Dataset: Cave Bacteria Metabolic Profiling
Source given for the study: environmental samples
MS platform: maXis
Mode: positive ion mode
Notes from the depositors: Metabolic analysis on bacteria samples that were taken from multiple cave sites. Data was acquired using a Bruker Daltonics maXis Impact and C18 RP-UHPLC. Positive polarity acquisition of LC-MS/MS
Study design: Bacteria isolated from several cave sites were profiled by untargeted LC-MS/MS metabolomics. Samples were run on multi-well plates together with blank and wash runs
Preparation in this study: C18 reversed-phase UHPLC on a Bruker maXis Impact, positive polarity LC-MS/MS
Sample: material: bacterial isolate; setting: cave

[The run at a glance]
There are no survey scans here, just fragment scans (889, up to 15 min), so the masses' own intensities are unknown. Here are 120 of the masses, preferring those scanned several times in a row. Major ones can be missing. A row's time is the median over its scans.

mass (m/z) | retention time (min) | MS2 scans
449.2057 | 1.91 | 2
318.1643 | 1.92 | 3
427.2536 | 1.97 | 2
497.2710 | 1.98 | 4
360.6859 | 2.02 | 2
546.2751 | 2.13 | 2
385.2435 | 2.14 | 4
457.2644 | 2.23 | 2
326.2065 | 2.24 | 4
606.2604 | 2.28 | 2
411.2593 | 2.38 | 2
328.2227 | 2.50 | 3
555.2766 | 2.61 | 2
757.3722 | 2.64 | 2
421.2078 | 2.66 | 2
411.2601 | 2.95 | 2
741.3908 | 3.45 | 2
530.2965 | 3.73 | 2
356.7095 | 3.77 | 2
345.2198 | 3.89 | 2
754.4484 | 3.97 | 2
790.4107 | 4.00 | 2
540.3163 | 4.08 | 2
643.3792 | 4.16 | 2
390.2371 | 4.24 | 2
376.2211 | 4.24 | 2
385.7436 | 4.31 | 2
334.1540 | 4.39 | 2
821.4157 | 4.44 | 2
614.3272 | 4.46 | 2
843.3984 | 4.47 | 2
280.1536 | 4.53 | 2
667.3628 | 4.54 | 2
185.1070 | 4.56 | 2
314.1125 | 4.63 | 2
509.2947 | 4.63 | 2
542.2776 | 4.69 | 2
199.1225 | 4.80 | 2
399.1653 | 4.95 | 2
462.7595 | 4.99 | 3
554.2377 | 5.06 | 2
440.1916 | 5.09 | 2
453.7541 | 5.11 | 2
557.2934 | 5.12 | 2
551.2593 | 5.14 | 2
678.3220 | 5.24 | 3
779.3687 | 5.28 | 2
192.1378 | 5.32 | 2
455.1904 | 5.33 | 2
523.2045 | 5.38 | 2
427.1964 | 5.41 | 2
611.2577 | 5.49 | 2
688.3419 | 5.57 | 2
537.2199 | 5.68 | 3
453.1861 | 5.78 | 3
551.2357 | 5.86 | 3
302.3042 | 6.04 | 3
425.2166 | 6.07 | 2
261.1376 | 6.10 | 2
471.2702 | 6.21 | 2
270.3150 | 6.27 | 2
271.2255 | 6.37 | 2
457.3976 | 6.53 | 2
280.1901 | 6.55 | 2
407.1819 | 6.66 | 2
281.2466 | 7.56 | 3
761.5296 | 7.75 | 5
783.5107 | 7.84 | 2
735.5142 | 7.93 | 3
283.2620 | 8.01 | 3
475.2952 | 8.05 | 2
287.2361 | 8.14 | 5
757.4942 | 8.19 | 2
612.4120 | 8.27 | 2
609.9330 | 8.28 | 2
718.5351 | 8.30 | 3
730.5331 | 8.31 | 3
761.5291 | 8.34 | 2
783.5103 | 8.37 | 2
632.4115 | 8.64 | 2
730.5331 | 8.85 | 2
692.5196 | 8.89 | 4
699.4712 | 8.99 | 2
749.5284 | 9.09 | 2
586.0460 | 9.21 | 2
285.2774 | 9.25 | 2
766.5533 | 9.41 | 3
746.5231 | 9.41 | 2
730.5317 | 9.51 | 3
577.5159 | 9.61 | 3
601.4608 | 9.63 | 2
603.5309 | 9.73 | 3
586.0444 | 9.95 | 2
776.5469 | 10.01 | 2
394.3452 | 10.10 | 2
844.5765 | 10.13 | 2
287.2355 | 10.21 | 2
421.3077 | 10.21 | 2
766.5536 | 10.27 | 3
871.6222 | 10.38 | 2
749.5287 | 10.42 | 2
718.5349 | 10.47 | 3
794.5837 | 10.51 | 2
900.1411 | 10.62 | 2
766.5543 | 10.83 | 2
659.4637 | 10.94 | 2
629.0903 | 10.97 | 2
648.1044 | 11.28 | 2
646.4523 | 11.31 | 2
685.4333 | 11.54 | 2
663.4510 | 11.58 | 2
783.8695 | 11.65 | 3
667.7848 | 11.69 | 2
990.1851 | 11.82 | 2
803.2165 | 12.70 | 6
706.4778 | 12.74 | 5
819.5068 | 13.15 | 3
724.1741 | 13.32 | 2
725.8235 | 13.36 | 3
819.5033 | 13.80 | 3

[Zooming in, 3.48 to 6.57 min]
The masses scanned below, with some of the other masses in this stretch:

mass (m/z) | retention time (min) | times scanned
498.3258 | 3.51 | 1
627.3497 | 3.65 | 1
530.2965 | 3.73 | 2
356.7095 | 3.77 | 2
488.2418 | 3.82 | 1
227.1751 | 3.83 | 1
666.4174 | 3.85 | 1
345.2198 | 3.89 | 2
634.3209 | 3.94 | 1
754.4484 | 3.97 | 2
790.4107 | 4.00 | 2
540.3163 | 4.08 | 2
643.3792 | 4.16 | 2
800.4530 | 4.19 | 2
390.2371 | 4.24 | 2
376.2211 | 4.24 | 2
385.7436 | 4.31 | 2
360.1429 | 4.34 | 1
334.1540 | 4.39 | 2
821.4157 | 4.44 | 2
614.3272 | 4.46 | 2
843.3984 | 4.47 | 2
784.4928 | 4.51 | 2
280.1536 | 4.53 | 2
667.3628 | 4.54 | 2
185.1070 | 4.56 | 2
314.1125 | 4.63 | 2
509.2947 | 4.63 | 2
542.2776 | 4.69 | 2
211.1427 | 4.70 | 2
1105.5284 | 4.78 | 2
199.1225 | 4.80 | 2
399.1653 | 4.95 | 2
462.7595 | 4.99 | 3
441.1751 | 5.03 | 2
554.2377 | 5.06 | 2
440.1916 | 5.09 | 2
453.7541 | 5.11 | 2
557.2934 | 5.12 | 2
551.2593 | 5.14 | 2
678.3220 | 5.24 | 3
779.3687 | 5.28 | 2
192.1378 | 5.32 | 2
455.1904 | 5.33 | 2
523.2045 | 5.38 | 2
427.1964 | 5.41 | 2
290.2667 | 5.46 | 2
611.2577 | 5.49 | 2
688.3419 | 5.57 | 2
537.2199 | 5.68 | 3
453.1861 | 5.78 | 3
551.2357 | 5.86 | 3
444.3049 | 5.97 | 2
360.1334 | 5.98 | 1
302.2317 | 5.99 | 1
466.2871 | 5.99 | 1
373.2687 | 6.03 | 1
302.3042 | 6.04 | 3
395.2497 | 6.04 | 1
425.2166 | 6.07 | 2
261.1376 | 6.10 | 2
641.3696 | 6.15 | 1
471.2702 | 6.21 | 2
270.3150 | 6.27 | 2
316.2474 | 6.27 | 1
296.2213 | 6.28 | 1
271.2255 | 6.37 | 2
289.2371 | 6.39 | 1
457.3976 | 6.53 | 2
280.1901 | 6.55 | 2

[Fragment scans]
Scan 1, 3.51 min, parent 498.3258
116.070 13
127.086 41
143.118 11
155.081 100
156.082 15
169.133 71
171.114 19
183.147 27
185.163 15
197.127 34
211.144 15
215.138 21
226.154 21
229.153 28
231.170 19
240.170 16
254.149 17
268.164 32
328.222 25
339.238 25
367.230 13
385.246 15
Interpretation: Likely formula C24H43N5O6 ([M+H]+, ion C24H44N5O6+). Estimated probability 0.96. Class: Polypeptides.
Annotated peaks: m/z 116.070 C5H10NO2+; m/z 127.086 C6H11N2O+; m/z 143.118 C7H15N2O+; m/z 155.081 C7H11N2O2+; m/z 169.133 C9H17N2O+; m/z 171.114 C8H15N2O2+; m/z 197.127 C10H17N2O2+; m/z 211.144 C11H19N2O2+; m/z 229.153 C11H21N2O3+; m/z 231.170 C11H23N2O3+; m/z 240.170 C12H22N3O2+; m/z 339.238 C17H31N4O3+

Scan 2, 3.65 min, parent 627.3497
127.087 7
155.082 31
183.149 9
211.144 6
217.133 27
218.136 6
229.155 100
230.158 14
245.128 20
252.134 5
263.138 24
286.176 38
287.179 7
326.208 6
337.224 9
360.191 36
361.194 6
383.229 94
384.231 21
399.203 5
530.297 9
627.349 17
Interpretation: Likely formula C32H46N6O7 ([M+H]+, ion C32H47N6O7+). Estimated probability 0.98.
Structure candidates for C32H46N6O7 [M+H]+, most likely first: 0.44 Isoleucine, L-prolyl-phenylalanyl-prolylglycyl-prolyl-, CCC(C)C(NC(=O)C1CCCN1C(=O)CNC(=O)C1CCCN1C(=O)C(Cc1ccccc1)NC(=O)C1CCCN1)C(=O)O; 0.56 other
Annotated peaks: m/z 127.087 C6H11N2O+; m/z 155.082 C7H11N2O2+; m/z 183.149 C10H19N2O+; m/z 211.144 C11H19N2O2+; m/z 217.133 C13H17N2O+; m/z 229.155 C11H21N2O3+; m/z 245.128 C14H17N2O2+; m/z 252.134 C12H18N3O3+; m/z 286.176 C13H24N3O4+; m/z 530.297 C27H40N5O6+; m/z 627.349 C32H47N6O7+ (precursor)

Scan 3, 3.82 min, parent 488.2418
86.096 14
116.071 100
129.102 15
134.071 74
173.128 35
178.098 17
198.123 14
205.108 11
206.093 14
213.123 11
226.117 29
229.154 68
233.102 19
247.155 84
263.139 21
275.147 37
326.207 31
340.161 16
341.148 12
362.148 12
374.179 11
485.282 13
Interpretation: By mass alone: 116.071 C5H10NO2+, 86.096 C5H12N+. Formula: undetermined. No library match.

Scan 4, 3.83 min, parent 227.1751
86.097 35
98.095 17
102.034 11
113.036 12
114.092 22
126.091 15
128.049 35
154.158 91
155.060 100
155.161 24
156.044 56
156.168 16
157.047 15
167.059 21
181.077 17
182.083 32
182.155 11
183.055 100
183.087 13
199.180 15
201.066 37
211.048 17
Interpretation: Tentative composition C12H23N2O2+. Some main peaks are unassigned, so the spectrum may be mixed.

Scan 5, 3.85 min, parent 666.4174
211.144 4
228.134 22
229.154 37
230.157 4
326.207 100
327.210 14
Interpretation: Likely formula C32H55N7O8 ([M+H]+, ion C32H56N7O8+). Estimated probability 0.72. Class: Polypeptides.
Annotated peaks: m/z 211.144 C11H19N2O2+; m/z 228.134 C10H18N3O3+; m/z 229.154 C11H21N2O3+

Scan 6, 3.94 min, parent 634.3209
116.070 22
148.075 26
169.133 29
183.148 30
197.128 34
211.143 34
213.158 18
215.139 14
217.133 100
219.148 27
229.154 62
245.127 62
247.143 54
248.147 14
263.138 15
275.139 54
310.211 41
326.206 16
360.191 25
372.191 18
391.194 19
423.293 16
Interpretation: The ion is C32H45N5NaO7+. This ion alone may not settle the call. Estimated probability 0.93.
Annotated peaks: m/z 116.070 C5H10NO2+; m/z 148.075 C9H10NO+

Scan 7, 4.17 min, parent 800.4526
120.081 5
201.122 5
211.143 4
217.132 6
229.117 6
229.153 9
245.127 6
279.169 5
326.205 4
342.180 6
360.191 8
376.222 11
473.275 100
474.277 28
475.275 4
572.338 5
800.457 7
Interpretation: Likely formula C40H61N7O10 ([M+H]+, ion C40H62N7O10+). Estimated probability 0.97.
Annotated peaks: m/z 120.081 C8H10N+; m/z 201.122 C9H17N2O3+; m/z 229.153 C11H21N2O3+; m/z 800.457 C40H62N7O10+ (precursor)

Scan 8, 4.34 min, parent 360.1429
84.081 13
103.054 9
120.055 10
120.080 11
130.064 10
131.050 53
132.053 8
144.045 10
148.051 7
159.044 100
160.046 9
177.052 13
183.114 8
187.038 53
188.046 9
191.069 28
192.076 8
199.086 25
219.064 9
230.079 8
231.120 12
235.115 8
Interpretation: Likely formula C19H21NO6 ([M+H]+, ion C19H22NO6+). Estimated probability 0.79.
Annotated peaks: m/z 84.081 C5H10N+; m/z 103.054 C8H7+; m/z 120.080 C8H10N+; m/z 130.064 C9H8N+; m/z 131.050 C9H7O+; m/z 144.045 C9H6NO+; m/z 159.044 C10H7O2+; m/z 187.038 C11H7O3+; m/z 191.069 C11H11O3+; m/z 219.064 C12H11O4+; m/z 235.115 C17H15O+

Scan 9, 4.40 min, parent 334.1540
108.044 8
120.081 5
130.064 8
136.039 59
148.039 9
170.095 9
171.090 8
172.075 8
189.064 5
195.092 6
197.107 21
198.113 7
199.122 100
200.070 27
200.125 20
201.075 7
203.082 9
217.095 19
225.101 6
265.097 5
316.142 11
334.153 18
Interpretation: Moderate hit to Tilivalline, O=C1c2cccc(O)c2NC(c2c[nH]c3ccccc23)C2CCCN12; C20H19N3O2 as [M+H]+. The formula is firmer than the structure.
Annotated peaks: m/z 108.044 C6H6NO+; m/z 120.081 C8H10N+; m/z 130.064 C9H8N+; m/z 136.039 C7H6NO2+; m/z 148.039 C8H6NO2+; m/z 171.090 C11H11N2+; m/z 189.064 C10H9N2O2+; m/z 197.107 C13H13N2+; m/z 199.122 C13H15N2+; m/z 200.070 C12H10NO2+; m/z 203.082 C11H11N2O2+; m/z 217.095 C12H13N2O2+; m/z 225.101 C14H13N2O+; m/z 316.142 C20H18N3O+; m/z 334.153 C20H20N3O2+ (precursor)

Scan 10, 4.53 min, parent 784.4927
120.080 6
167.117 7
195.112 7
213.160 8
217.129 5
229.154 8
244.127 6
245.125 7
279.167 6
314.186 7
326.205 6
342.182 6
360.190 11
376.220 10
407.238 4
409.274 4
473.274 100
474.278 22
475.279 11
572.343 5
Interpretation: Likely formula C41H65N7O8 ([M+H]+, ion C41H66N7O8+). Estimated probability 0.81.
Annotated peaks: m/z 120.080 C8H10N+; m/z 195.112 C10H15N2O2+; m/z 213.160 C11H21N2O2+; m/z 217.129 C8H17N4O3+; m/z 229.154 C11H21N2O3+; m/z 245.125 C9H17N4O4+; m/z 279.167 C10H23N4O5+; m/z 314.186 C18H24N3O2+

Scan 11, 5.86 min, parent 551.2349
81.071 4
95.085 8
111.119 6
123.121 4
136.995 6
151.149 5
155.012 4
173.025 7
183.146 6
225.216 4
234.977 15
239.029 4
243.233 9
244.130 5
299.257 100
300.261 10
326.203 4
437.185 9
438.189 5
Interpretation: By mass alone: 151.149 C11H19+, 111.119 C8H15+. Formula: undetermined. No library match.

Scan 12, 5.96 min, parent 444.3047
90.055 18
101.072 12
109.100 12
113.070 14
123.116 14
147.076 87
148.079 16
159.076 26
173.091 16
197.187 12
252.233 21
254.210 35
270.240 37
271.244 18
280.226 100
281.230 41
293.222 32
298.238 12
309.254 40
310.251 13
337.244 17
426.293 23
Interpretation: Likely formula C22H41N3O6 ([M+H]+, ion C22H42N3O6+). Estimated probability 0.97.
Annotated peaks: m/z 90.055 C3H8NO2+; m/z 101.072 C4H9N2O+; m/z 109.100 C8H13+; m/z 113.070 C5H9N2O+; m/z 123.116 C9H15+; m/z 147.076 C5H11N2O3+; m/z 159.076 C6H11N2O3+; m/z 173.091 C7H13N2O3+; m/z 252.233 C16H30NO+; m/z 254.210 C15H28NO2+; m/z 270.240 C16H32NO2+; m/z 271.244 C20H31+; m/z 293.222 C17H29N2O2+; m/z 298.238 C17H32NO3+; m/z 309.254 C18H33N2O2+; m/z 310.251 C17H32N3O2+; m/z 426.293 C22H40N3O5+

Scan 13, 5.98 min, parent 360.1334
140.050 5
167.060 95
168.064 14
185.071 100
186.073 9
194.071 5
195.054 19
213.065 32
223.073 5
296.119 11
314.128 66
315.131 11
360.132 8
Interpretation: [M+H]+ of C21H17N3O3, probably O=C(NC(Cc1ccccc1)C(=O)O)c1nccc2c1[nH]c1ccccc12. Estimated probability 0.73.
Structure candidates for C21H17N3O3 [M+H]+, most likely first: 0.73 O=C(NC(Cc1ccccc1)C(=O)O)c1nccc2c1[nH]c1ccccc12; 0.06 O=C(NC(Cc1ccccc1)C(=O)O)c1cc2c(cn1)[nH]c1ccccc12; 0.21 other
Annotated peaks: m/z 140.050 C10H6N+; m/z 167.060 C11H7N2+ from *c1nccc2c1[nH]c1ccccc12; m/z 185.071 C11H9N2O+; m/z 194.071 C12H8N3+; m/z 195.054 C12H7N2O+ from *C(=O)c1nccc2c1[nH]c1ccccc12; m/z 213.065 C12H9N2O2+; m/z 296.119 C20H14N3+; m/z 314.128 C20H16N3O+; m/z 360.132 C21H18N3O3+ (precursor)

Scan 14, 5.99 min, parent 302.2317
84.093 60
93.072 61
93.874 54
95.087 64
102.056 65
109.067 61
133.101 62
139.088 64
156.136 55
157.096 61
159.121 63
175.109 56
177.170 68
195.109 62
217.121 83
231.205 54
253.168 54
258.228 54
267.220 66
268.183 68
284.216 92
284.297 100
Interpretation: The ion is C16H32NO4+. This scan alone may not settle the call.

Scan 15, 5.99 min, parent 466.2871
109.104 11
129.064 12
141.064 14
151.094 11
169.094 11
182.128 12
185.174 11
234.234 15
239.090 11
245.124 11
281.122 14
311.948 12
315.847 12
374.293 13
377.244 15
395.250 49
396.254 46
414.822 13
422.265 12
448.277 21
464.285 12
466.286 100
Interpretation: Elutes with scan 12, and the two masses fit one molecule, C22H41N3O6, as [M+H]+ there and [M+Na]+ here. The ion is then C22H41N3NaO6+.
Annotated peaks: m/z 169.094 C6H14N2NaO2+; m/z 374.293 C20H40NO5+; m/z 396.254 C20H34N3O5+; m/z 448.277 C22H39N3NaO5+; m/z 466.286 C22H41N3NaO6+ (precursor)

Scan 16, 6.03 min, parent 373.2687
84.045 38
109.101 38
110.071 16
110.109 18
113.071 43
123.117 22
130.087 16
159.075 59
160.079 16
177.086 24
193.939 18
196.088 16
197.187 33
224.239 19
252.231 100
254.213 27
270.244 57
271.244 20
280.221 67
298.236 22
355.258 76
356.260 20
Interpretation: Tentative composition C19H37N2O5+. Estimated probability 0.50.
Annotated peaks: m/z 84.045 C4H6NO+; m/z 109.101 C8H13+; m/z 113.071 C5H9N2O+; m/z 123.117 C9H15+; m/z 130.087 C6H12NO2+; m/z 159.075 C6H11N2O3+; m/z 177.086 C6H13N2O4+; m/z 224.239 C15H30N+; m/z 252.231 C16H30NO+; m/z 254.213 C15H28NO2+; m/z 270.244 C16H32NO2+; m/z 298.236 C17H32NO3+; m/z 355.258 C19H35N2O4+

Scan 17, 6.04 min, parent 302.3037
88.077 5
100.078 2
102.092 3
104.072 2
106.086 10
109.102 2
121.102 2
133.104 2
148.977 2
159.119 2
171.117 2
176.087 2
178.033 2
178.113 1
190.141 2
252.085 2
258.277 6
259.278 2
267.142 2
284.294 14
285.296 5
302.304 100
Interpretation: Tentative composition C18H40NO2+. Estimated probability 0.85.
Annotated peaks: m/z 109.102 C8H13+; m/z 121.102 C9H13+; m/z 258.277 C16H36NO+; m/z 284.294 C18H38NO+; m/z 302.304 C18H40NO2+ (precursor)

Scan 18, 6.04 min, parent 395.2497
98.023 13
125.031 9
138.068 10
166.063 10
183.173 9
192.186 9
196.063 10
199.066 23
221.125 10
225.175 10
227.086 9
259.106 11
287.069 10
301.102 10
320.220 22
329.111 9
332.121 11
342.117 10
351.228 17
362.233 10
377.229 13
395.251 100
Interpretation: Tentative composition C19H36N2NaO5+. This ion alone may not settle the call.

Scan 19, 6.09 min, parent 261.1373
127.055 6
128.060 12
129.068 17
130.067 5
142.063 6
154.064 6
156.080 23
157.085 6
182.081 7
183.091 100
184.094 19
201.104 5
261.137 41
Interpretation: [M+H]+ of C18H16N2; a weak lead is 2,5-dibenzylpyrazine, c1ccc(Cc2cnc(Cc3ccccc3)cn2)cc1 or something close to it. Estimated probability 0.56.
Structure candidates for C18H16N2 [M+H]+, most likely first: 0.36 2,5-dibenzylpyrazine, c1ccc(Cc2cnc(Cc3ccccc3)cn2)cc1; 0.04 4,6-dibenzylpyrimidine, c1ccc(Cc2cc(Cc3ccccc3)ncn2)cc1; 0.60 other
Annotated peaks: m/z 127.055 C10H7+; m/z 129.068 C10H9+; m/z 130.067 C9H8N+; m/z 154.064 C11H8N+; m/z 156.080 C11H10N+; m/z 183.091 C12H11N2+; m/z 261.137 C18H17N2+ (precursor)

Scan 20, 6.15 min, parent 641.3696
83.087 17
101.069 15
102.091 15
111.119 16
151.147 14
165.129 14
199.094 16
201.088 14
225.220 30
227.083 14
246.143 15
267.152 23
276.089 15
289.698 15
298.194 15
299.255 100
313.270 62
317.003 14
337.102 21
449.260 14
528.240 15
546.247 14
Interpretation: The ion is C30H57O14+. This scan alone may not settle the call.

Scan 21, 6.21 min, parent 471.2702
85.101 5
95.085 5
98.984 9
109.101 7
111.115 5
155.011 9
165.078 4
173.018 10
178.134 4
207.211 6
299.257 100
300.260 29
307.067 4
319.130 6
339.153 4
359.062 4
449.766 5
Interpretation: Probably LPG 15:0, C21H43O9P, as [M+H]+. Estimated probability 0.74.
Annotated peaks: m/z 85.101 C6H13+; m/z 95.085 C7H11+; m/z 98.984 H4O4P+; m/z 109.101 C8H13+; m/z 207.211 C15H27+; m/z 299.257 C18H35O3+; m/z 339.153 C14H28O7P+

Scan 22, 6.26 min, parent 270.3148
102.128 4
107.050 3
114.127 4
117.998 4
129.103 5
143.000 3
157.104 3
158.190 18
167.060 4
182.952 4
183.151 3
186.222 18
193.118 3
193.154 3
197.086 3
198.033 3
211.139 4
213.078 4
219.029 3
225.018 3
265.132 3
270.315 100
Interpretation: Tentative composition C18H40N+.

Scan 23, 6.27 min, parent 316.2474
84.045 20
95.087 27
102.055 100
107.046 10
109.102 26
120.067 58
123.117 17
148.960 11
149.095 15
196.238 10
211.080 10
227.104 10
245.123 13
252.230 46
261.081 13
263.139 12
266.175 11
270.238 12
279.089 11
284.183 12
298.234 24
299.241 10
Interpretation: The ion is C17H34NO4+. Estimated probability 1.00.
Annotated peaks: m/z 84.045 C4H6NO+; m/z 95.087 C7H11+; m/z 102.055 C4H8NO2+; m/z 109.102 C8H13+; m/z 120.067 C4H10NO3+; m/z 123.117 C9H15+; m/z 149.095 C10H13O+; m/z 252.230 C16H30NO+

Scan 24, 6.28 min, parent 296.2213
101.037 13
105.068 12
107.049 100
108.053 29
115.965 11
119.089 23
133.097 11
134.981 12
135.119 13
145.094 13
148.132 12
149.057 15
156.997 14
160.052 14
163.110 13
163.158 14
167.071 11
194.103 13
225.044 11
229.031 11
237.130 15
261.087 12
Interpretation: Tentative composition C17H30NO3+. Some main peaks are unassigned, so the spectrum may be mixed.

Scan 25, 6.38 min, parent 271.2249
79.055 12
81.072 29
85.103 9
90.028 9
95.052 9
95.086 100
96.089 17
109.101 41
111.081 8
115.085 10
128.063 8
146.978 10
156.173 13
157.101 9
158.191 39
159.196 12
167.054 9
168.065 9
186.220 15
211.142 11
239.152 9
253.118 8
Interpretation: Tentative composition C16H31O3+. This scan alone may not settle the call. Estimated probability 0.87.
Annotated peaks: m/z 79.055 C6H7+; m/z 81.072 C6H9+; m/z 85.103 C6H13+; m/z 95.086 C7H11+; m/z 109.101 C8H13+; m/z 111.081 C7H11O+

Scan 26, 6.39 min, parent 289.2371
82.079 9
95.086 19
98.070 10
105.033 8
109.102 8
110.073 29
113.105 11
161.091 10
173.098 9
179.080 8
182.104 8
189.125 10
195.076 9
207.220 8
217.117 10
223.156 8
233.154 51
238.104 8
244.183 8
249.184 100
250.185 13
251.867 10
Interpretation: Formula: undetermined. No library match.

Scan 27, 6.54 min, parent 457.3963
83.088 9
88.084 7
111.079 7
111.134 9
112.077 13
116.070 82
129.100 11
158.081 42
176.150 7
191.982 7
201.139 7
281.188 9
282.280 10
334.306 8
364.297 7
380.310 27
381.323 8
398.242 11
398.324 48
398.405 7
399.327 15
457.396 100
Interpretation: Precursor loses C3H9N to 398.324. By mass alone: 116.070 C5H10NO2+, 112.077 C6H10NO+. Formula: undetermined. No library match.

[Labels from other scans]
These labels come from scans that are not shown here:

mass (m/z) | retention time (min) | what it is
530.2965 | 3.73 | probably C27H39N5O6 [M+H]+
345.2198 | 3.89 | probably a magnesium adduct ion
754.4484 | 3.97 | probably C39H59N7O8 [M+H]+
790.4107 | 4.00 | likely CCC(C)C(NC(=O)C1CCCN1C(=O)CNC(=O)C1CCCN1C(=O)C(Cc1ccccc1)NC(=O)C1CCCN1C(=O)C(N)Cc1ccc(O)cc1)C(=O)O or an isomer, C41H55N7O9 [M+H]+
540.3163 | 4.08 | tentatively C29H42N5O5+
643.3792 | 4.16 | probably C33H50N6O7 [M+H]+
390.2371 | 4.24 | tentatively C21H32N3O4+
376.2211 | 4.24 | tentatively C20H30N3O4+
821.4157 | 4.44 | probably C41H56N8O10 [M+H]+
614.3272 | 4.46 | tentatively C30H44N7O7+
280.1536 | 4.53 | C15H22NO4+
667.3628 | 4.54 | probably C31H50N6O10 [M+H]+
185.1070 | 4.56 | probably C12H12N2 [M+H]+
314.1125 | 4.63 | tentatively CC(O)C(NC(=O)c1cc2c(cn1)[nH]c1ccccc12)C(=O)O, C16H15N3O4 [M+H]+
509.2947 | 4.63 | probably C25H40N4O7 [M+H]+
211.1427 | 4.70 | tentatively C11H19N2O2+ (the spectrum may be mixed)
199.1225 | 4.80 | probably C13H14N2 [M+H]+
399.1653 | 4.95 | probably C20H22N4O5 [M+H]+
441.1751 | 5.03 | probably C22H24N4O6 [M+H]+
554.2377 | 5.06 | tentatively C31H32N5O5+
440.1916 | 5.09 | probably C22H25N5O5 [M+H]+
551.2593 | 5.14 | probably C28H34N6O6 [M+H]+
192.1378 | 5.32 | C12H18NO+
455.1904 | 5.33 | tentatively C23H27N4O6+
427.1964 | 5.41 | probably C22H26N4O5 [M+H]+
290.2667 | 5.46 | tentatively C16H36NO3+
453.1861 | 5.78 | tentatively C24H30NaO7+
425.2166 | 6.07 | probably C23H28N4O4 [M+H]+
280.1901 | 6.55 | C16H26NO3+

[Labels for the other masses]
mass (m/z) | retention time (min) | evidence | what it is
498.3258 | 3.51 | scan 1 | probably C24H43N5O6 [M+H]+
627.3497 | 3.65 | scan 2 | probably C32H46N6O7 [M+H]+
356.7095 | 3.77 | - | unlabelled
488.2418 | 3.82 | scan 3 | unlabelled
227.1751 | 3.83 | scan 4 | tentatively C12H23N2O2+ (the spectrum may be mixed)
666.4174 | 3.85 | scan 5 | probably C32H55N7O8 [M+H]+
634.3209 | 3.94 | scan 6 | probably C32H45N5NaO7+
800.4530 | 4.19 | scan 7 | probably C40H61N7O10 [M+H]+
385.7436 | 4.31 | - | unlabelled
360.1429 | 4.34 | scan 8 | probably C19H21NO6 [M+H]+
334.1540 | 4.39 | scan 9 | tentatively Tilivalline or an isomer, C20H19N3O2 [M+H]+
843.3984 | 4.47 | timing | probably [M+Na]+ of the molecule that gives 821.4157 (C41H56N8O10)
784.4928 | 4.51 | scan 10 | probably C41H65N7O8 [M+H]+
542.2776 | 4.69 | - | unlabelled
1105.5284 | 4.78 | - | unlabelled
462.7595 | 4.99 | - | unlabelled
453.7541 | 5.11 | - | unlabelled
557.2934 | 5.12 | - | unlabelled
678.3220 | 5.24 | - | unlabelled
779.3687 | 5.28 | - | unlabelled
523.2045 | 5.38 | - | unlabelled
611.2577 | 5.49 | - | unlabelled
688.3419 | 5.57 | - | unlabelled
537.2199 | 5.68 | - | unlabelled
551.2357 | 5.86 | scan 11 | unlabelled
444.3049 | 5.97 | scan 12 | probably C22H41N3O6 [M+H]+
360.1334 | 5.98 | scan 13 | likely O=C(NC(Cc1ccccc1)C(=O)O)c1nccc2c1[nH]c1ccccc12, C21H17N3O3 [M+H]+
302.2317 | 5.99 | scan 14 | probably C16H32NO4+
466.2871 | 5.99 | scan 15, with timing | probably [M+Na]+ of the molecule that gives 444.3049 (C22H41N3O6)
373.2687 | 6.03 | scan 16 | tentatively C19H37N2O5+
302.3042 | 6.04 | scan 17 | tentatively C18H40NO2+
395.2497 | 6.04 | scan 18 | tentatively C19H36N2NaO5+
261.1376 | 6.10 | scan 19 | tentatively 2,5-dibenzylpyrazine or an isomer, C18H16N2 [M+H]+
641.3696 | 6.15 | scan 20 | probably C30H57O14+
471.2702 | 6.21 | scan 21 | likely LPG 15:0, C21H43O9P [M+H]+
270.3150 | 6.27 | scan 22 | tentatively C18H40N+
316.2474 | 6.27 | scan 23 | C17H34NO4+
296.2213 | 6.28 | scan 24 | tentatively C17H30NO3+ (the spectrum may be mixed)
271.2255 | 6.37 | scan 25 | tentatively C16H31O3+
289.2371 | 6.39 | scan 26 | unlabelled
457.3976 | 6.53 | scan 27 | unlabelled

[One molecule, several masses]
- At 4.44 min, 2 masses probably come from one molecule, C41H56N8O10: 821.4157 [M+H]+ and 843.3984 [M+Na]+.
- At 5.97 min, 2 masses probably come from one molecule, C22H41N3O6: 444.3049 [M+H]+ and 466.2871 [M+Na]+.